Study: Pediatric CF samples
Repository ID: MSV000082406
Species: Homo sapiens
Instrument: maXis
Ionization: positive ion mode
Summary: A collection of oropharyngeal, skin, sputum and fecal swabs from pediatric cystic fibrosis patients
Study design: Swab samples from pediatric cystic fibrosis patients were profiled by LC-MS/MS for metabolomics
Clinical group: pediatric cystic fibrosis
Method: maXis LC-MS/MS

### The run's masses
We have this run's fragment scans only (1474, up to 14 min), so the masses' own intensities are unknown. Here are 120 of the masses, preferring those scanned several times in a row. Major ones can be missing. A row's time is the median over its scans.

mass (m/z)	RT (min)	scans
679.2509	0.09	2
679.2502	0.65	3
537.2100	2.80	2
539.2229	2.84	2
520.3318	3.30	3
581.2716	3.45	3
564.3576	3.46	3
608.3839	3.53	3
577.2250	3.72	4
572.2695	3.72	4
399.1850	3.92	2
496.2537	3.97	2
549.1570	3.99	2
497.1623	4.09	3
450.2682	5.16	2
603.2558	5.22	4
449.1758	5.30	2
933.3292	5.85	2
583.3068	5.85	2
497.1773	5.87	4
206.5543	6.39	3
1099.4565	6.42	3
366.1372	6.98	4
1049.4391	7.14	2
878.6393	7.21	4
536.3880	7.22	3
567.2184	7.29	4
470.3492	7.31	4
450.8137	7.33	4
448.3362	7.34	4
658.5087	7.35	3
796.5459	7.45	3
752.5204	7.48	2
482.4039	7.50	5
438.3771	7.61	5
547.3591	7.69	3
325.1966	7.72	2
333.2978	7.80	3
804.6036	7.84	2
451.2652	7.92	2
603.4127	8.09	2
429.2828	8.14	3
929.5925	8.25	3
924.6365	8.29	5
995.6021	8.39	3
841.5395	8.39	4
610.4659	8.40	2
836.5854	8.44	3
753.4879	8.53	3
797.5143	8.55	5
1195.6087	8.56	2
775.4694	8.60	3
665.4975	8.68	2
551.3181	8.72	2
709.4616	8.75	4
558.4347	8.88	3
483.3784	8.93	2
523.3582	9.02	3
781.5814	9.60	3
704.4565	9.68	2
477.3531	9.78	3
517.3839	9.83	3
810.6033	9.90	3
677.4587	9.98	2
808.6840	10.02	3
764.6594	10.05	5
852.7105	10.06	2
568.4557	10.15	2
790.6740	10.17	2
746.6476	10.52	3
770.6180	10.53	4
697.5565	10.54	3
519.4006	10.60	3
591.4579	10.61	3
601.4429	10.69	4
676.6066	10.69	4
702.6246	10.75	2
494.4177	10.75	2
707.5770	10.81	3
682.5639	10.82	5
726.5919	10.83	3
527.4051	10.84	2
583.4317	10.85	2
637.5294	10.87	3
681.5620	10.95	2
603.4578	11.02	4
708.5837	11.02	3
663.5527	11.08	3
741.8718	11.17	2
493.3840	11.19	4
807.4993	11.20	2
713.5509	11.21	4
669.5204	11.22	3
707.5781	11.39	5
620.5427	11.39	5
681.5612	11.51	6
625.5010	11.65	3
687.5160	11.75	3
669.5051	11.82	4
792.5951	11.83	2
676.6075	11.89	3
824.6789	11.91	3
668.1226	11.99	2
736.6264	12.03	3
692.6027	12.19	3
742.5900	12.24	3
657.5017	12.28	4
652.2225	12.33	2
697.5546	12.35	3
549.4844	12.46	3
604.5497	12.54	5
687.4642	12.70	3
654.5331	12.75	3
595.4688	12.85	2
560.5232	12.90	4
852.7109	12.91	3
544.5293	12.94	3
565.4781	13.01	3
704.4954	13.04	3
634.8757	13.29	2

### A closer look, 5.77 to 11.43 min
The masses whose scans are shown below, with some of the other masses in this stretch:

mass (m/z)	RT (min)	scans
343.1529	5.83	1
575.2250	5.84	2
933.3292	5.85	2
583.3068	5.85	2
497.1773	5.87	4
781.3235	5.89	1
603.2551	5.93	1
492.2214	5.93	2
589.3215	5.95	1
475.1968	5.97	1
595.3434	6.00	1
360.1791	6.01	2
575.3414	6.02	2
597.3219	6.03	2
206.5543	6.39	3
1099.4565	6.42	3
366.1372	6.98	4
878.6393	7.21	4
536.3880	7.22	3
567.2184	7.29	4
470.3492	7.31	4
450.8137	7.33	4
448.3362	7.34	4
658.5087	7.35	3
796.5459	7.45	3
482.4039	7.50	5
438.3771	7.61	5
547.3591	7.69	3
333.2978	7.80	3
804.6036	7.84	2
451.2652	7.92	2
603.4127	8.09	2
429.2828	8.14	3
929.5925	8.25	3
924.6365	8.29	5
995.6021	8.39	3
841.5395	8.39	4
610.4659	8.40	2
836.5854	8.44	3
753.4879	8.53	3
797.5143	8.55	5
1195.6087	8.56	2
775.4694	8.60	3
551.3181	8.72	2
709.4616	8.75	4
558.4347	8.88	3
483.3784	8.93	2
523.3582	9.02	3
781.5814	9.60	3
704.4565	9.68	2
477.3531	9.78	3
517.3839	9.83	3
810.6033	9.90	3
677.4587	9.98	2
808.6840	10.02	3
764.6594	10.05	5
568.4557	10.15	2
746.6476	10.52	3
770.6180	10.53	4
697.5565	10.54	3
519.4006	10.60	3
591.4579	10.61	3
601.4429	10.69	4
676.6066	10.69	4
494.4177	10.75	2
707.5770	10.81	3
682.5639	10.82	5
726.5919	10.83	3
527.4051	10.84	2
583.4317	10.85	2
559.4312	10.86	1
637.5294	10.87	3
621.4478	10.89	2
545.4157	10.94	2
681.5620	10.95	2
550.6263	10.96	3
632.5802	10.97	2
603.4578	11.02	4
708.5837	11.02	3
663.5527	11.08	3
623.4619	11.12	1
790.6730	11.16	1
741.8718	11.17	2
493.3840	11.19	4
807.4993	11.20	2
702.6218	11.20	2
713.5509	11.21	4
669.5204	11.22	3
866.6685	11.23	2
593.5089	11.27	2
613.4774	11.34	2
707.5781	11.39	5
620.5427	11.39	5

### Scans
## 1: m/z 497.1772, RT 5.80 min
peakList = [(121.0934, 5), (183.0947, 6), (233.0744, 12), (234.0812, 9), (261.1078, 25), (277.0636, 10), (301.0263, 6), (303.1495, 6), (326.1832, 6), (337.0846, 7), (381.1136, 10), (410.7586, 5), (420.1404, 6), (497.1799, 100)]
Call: Not annotated.

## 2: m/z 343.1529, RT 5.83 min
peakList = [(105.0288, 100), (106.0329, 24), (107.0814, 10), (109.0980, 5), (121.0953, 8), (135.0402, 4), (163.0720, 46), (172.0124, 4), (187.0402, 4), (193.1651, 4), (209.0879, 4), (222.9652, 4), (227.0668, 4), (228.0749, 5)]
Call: The ion is C20H23O5+. Much of the strong signal is not assigned to this ion.

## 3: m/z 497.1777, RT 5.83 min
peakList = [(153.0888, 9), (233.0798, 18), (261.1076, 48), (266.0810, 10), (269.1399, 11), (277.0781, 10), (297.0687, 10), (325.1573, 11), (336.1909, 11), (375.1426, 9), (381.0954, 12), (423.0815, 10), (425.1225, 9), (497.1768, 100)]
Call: Tentative composition C25H30NaO9+. This scan alone may not settle the call.

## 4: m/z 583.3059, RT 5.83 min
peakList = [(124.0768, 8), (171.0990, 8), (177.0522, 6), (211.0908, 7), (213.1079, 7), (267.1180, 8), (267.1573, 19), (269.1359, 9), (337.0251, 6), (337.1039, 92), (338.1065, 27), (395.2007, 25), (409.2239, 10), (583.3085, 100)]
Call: Tentative composition C28H48NaO11+. This ion alone may not settle the call.

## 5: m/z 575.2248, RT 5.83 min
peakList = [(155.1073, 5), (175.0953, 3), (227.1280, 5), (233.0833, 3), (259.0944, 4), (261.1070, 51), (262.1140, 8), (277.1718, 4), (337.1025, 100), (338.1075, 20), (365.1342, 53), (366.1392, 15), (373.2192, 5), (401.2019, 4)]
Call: C31H36NaO9+; most likely C31H36O9 as [M+Na]+. No structure assigned.
Assigned peaks: 227.1280 C12H19O4+; 337.1025 C18H18NaO5+; 365.1342 C20H22NaO5+

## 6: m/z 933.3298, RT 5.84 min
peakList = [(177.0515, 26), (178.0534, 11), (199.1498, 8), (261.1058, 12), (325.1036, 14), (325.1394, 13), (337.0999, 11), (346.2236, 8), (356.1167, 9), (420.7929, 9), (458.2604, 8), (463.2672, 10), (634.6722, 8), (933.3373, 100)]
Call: Unknown.

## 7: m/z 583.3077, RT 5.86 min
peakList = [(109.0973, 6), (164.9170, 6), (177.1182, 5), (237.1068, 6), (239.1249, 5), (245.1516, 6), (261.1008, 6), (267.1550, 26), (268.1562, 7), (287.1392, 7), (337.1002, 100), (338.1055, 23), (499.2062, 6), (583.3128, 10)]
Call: Tentative composition C28H48NaO11+. This ion alone may not settle the call. Much of the strong signal is not assigned to this ion.

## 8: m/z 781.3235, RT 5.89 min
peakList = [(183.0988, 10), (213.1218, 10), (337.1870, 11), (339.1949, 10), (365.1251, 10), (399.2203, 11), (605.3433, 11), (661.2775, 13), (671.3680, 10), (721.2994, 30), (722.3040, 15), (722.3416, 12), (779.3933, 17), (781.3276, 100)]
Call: Tentative composition C36H54NaO17+. This scan alone may not settle the call.

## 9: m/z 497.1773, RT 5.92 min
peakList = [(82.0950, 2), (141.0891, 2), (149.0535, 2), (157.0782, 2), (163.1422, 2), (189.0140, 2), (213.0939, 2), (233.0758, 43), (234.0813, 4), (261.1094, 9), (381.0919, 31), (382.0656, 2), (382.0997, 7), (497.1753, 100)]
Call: Tentative composition C25H30NaO9+. This scan alone may not settle the call.
Assigned peaks: 261.1094 C13H18NaO4+; 381.0919 C19H18NaO7+; 382.0997 C19H19NaO7+•; 497.1753 C25H30NaO9+ precursor

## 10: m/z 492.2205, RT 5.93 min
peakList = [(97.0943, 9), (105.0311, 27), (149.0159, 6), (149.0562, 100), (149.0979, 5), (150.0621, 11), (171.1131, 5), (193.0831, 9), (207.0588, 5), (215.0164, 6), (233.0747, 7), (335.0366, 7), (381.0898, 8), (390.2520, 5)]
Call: The ion is C25H34NO9+. This scan alone may not settle the call. Much of the strong signal is not assigned to this ion.

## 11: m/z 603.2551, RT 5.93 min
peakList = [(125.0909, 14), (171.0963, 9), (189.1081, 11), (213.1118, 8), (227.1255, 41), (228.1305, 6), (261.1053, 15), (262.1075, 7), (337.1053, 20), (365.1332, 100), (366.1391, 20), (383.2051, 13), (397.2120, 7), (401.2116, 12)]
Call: Tentative composition C33H40NaO9+.
Assigned peaks: 213.1118 C11H17O4+; 227.1255 C10H20NaO4+; 365.1332 C20H22NaO5+; 383.2051 C20H31O7+; 397.2120 C26H30NaO2+

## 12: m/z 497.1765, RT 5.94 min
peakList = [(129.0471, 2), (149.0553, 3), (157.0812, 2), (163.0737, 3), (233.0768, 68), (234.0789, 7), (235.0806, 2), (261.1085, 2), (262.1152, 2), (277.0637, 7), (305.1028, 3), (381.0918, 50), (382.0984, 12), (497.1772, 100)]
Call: Tentative composition C25H30NaO9+. This scan alone may not settle the call.
Assigned peaks: 233.0768 C11H14NaO4+; 381.0918 C19H18NaO7+; 497.1772 C25H30NaO9+ precursor

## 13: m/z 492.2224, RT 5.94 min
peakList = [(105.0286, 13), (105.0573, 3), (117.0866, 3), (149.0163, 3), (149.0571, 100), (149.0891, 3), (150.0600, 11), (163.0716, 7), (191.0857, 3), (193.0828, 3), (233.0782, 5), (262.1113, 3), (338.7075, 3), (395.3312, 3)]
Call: The ion is C25H34NO9+. This scan alone may not settle the call. Much of the strong signal is not assigned to this ion.

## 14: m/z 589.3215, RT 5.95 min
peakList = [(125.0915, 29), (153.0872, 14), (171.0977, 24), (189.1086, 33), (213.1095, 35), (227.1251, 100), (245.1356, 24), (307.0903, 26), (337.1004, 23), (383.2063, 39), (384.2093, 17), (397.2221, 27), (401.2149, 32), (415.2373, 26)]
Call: The ion is C29H49O12+. This scan alone may not settle the call. Much of the strong signal is not assigned to this ion.

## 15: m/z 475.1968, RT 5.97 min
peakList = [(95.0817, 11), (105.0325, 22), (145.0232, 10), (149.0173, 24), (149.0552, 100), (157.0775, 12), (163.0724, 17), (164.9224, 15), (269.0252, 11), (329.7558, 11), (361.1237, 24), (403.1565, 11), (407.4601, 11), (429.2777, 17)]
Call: Tentative composition C26H27N4O5+. This scan alone may not settle the call.

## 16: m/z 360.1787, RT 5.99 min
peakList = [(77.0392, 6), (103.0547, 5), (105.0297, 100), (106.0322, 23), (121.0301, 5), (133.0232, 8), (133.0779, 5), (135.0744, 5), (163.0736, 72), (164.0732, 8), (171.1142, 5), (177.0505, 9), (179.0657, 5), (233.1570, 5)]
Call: Tentative composition C20H26NO5+. Much of the strong signal is not assigned to this ion.

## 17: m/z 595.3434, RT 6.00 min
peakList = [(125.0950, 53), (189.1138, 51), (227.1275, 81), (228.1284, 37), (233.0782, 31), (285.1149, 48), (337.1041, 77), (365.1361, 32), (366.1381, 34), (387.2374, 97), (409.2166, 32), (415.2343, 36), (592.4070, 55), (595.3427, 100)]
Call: Unknown.

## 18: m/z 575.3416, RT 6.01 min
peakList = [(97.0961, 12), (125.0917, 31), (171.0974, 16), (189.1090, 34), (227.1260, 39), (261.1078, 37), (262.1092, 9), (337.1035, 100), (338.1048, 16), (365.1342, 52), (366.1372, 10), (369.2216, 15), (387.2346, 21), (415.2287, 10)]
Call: The ion is C29H51O11+. This scan alone may not settle the call. Much of the strong signal is not assigned to this ion.

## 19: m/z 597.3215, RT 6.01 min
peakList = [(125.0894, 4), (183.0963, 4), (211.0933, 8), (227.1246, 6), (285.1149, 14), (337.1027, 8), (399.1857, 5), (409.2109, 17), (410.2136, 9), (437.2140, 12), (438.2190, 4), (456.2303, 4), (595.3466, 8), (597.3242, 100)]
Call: The ion is C29H50NaO11+. This scan alone may not settle the call.

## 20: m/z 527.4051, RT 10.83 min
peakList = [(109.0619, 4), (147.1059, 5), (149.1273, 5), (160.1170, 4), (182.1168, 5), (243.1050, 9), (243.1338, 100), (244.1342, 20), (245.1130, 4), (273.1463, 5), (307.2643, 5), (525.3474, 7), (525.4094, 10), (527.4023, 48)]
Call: Tentative composition C32H56NaO4+.
Assigned peaks: 109.0619 C5H10NaO+; 243.1338 C14H20NaO2+; 245.1130 C13H18NaO3+; 527.4023 C32H56NaO4+ precursor

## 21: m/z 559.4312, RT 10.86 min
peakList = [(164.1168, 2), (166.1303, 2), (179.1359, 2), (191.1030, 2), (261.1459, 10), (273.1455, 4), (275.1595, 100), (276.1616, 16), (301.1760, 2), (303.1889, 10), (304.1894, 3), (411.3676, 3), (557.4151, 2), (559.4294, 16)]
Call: Tentative composition C33H60NaO5+.
Assigned peaks: 261.1459 C14H22NaO3+; 275.1595 C15H24NaO3+; 559.4294 C33H60NaO5+ precursor

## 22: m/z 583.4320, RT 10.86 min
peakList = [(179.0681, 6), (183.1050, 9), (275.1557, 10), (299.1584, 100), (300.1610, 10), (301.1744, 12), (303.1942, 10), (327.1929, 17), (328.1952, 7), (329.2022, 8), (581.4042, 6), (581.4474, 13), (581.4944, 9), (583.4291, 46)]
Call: Tentative composition C37H59O5+. This scan alone may not settle the call. Much of the strong signal is not assigned to this ion.

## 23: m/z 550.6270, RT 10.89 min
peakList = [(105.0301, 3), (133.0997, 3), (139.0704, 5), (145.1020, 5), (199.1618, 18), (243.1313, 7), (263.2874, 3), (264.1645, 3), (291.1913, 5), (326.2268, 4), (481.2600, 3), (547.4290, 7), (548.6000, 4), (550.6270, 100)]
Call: Tentative composition C38H80N+.

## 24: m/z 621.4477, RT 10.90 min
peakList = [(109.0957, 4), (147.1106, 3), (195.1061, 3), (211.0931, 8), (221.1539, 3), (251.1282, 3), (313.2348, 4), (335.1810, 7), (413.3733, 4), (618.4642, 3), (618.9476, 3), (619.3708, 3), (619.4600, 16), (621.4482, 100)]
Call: Tentative composition C38H62NaO5+. This ion alone may not settle the call.

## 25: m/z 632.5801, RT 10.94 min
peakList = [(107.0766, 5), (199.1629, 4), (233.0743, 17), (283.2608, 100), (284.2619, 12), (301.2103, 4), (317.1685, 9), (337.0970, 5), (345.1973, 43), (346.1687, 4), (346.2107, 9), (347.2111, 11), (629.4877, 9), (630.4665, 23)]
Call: The ion is C37H78NO6+. This scan alone may not settle the call.

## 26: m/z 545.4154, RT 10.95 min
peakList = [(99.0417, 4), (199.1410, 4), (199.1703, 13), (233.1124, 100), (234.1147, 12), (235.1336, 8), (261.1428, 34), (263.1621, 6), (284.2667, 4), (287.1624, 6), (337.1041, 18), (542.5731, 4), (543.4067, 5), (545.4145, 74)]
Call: Tentative composition C32H58NaO5+. This scan alone may not settle the call. Much of the strong signal is not assigned to this ion.

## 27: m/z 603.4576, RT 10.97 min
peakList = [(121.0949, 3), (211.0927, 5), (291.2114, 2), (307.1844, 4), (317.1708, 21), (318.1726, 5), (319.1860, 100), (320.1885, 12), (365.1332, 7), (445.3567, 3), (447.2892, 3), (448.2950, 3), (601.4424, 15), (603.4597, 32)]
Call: Tentative composition C35H64NaO6+.
Assigned peaks: 211.0927 C9H16NaO4+; 317.1708 C17H26NaO4+; 319.1860 C17H28NaO4+; 603.4597 C35H64NaO6+ precursor
Structure candidates for C35H64O6 [M+Na]+, most likely first: Giganin, CCCCCCCCCCCCCCC(O)C(O)CCC=CCCC(O)CCCCCC(O)CC1=CC(C)OC1=O, p=10%; Murisolin, CCCCCCCCCCCCC(O)C1CCC(C(O)CCCCCCCCCCC(O)CC2=CC(C)OC2=O)O1, p=5%; CCCCCCCCCCCCCCC(O)C1CC(O)C(CCCCCCCCCC(O)CC2=CC(C)OC2=O)O1, p=4%; Corossoline, CCCCCCCCCCCCC(O)C1CCC(C(O)CCCCC(O)CCCCCCCC2=CC(C)OC2=O)O1, p=4%; Longifolicin, CCCCCCCCCCCCCCC(O)C1CCC(C(O)CCC(O)CCCCCCCC2=CC(C)OC2=O)O1, p=3%; other, p=74%

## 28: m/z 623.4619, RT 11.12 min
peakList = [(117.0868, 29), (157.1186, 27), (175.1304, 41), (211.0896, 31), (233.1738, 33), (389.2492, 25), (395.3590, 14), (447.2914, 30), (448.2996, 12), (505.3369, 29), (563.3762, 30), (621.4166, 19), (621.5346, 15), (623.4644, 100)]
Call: Tentative composition C38H64NaO5+. This ion alone may not settle the call. Much of the strong signal is not assigned to this ion.

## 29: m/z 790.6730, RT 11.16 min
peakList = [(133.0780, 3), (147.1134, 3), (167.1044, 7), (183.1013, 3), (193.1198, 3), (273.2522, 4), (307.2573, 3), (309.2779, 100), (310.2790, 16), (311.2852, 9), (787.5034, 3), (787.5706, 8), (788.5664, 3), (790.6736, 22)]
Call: Tentative composition C45H92NO9+.
Assigned peaks: 309.2779 C20H37O2+; 790.6736 C45H92NO9+ precursor
Structure candidates for C45H88O9 [M+NH4]+, most likely first: CCCCCCCCC=CCCCCCCCC(=O)OCCOCCOCCOCCOCCOCCOCCOCCCCCCCCCCCCC (in silico), p=13%; other, p=87%

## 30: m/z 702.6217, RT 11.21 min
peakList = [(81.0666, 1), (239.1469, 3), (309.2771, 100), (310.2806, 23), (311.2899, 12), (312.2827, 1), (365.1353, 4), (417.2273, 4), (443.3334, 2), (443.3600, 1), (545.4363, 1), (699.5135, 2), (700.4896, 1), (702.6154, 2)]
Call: Tentative composition C41H84NO7+.
Assigned peaks: 309.2771 C20H37O2+; 702.6154 C41H84NO7+ precursor

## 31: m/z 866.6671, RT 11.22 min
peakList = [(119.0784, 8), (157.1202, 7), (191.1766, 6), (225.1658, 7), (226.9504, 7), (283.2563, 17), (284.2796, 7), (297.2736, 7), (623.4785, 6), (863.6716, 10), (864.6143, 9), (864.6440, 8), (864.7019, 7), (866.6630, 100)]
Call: Tentative composition C48H93NNaO10+. This ion alone may not settle the call.

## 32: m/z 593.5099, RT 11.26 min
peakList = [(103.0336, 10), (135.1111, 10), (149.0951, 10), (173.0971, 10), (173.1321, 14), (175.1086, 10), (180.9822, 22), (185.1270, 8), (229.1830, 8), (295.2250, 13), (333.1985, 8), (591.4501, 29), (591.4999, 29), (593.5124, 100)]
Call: Small ions: 173.1321 C13H17+.

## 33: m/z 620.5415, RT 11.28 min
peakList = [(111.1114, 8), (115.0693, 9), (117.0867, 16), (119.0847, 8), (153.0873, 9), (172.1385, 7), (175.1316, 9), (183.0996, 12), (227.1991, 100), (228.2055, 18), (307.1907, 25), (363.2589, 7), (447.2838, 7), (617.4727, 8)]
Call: Tentatively CCCCCCCCCCCCCOCCOCCOCCOCCOCCOC(=O)CCCCCCCCCCC or a related isomer (C35H70O7, [M+NH4]+). This scan alone may not settle the call.
Assigned peaks: 119.0847 C9H11+; 175.1316 C9H19O3+; 227.1991 C14H27O2+

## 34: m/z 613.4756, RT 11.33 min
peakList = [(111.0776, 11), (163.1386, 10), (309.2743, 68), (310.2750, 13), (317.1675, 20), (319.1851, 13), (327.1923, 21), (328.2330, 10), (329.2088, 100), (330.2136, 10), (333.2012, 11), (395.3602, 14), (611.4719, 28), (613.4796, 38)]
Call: No annotation.

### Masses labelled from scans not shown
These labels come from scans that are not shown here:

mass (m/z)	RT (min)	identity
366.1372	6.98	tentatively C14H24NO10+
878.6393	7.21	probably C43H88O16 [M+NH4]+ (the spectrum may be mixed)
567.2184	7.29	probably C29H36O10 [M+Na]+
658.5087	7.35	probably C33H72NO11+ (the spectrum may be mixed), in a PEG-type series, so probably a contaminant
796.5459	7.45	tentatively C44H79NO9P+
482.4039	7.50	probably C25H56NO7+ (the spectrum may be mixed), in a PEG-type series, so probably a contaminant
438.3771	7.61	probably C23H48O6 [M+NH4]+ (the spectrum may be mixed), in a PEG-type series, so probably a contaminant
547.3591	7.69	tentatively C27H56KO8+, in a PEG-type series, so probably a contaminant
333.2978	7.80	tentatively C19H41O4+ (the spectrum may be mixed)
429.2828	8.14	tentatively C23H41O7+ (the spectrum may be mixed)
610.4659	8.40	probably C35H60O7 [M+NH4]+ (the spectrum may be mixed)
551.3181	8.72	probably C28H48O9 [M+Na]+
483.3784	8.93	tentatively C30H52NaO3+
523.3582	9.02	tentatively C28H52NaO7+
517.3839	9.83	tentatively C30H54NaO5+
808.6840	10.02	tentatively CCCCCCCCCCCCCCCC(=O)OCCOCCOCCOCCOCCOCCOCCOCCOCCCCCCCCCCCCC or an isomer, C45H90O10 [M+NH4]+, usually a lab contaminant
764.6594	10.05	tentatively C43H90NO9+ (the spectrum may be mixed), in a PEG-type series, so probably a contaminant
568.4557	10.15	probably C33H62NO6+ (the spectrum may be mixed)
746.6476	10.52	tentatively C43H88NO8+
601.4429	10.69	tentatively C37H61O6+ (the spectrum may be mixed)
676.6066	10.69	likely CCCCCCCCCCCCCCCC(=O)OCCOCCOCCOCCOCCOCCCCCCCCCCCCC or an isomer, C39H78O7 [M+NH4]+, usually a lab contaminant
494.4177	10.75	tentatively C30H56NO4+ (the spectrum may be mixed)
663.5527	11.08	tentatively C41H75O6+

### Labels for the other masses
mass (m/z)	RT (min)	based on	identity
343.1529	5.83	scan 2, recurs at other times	probably C20H23O5+ (the spectrum may be mixed) (perhaps background, or a peak's tail)
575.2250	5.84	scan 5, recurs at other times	probably C31H36O9 [M+Na]+ (perhaps background, or a peak's tail)
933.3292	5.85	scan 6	unassigned
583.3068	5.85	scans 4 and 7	tentatively C28H48NaO11+
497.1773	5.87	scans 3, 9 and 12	tentatively C25H30NaO9+
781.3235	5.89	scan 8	tentatively C36H54NaO17+
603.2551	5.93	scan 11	tentatively C33H40NaO9+
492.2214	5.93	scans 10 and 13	probably C25H34NO9+ (the spectrum may be mixed)
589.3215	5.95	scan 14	probably C29H49O12+ (the spectrum may be mixed)
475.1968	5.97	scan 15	tentatively C26H27N4O5+
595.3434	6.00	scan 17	unassigned
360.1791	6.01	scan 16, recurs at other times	tentatively C20H26NO5+ (the spectrum may be mixed) (perhaps background, or a peak's tail)
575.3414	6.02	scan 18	probably C29H51O11+ (the spectrum may be mixed)
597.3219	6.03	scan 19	probably C29H50NaO11+
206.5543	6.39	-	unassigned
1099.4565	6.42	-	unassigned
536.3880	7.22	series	probably a PEG-type polymer or detergent, one of a series 44.026 Da apart in neutral mass
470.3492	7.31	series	probably a PEG-type polymer or detergent, one of a series 44.026 Da apart in neutral mass
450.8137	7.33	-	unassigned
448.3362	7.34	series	probably a PEG-type polymer or detergent, one of a series 44.026 Da apart in neutral mass
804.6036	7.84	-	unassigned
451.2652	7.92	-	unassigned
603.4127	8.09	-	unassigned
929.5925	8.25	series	probably a PEG-type polymer or detergent, one of a series 44.026 Da apart in neutral mass
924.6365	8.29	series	probably a PEG-type polymer or detergent, one of a series 44.026 Da apart in neutral mass
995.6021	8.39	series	probably a PEG-type polymer or detergent, one of a series 44.026 Da apart in neutral mass
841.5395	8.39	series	probably a PEG-type polymer or detergent, one of a series 44.026 Da apart in neutral mass
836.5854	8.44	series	probably a PEG-type polymer or detergent, one of a series 44.026 Da apart in neutral mass
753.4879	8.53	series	probably a PEG-type polymer or detergent, one of a series 44.026 Da apart in neutral mass
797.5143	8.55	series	probably a PEG-type polymer or detergent, one of a series 44.026 Da apart in neutral mass
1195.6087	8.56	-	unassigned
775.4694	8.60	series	probably a PEG-type polymer or detergent, one of a series 44.026 Da apart in neutral mass
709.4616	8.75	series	probably a PEG-type polymer or detergent, one of a series 44.026 Da apart in neutral mass
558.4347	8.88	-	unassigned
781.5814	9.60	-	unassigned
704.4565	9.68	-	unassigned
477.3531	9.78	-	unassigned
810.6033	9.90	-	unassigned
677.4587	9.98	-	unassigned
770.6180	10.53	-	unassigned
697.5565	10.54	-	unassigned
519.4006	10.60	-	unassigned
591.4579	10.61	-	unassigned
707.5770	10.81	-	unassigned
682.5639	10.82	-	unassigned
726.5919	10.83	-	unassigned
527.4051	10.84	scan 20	tentatively C32H56NaO4+
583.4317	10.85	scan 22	tentatively C37H59O5+ (the spectrum may be mixed)
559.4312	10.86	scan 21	tentatively C33H60NaO5+
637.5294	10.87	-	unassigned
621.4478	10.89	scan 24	tentatively C38H62NaO5+
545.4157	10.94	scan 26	tentatively C32H58NaO5+ (the spectrum may be mixed)
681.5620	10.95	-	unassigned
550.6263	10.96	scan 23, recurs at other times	tentatively C38H80N+ (perhaps background, or a peak's tail)
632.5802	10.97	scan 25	probably C37H78NO6+, in a PEG-type series, so probably a contaminant
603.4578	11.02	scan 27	tentatively C35H64NaO6+
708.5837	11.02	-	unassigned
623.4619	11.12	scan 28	tentatively C38H64NaO5+ (the spectrum may be mixed)
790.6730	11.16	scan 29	tentatively C45H92NO9+
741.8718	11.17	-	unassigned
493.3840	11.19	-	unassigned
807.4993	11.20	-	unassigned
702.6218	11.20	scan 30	tentatively C41H84NO7+
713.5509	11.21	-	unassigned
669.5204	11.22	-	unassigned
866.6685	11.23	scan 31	tentatively C48H93NNaO10+
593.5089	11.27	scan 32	unassigned
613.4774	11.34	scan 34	unassigned
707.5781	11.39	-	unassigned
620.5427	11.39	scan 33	tentatively CCCCCCCCCCCCCOCCOCCOCCOCCOCCOC(=O)CCCCCCCCCCC or an isomer, C35H70O7 [M+NH4]+, usually a lab contaminant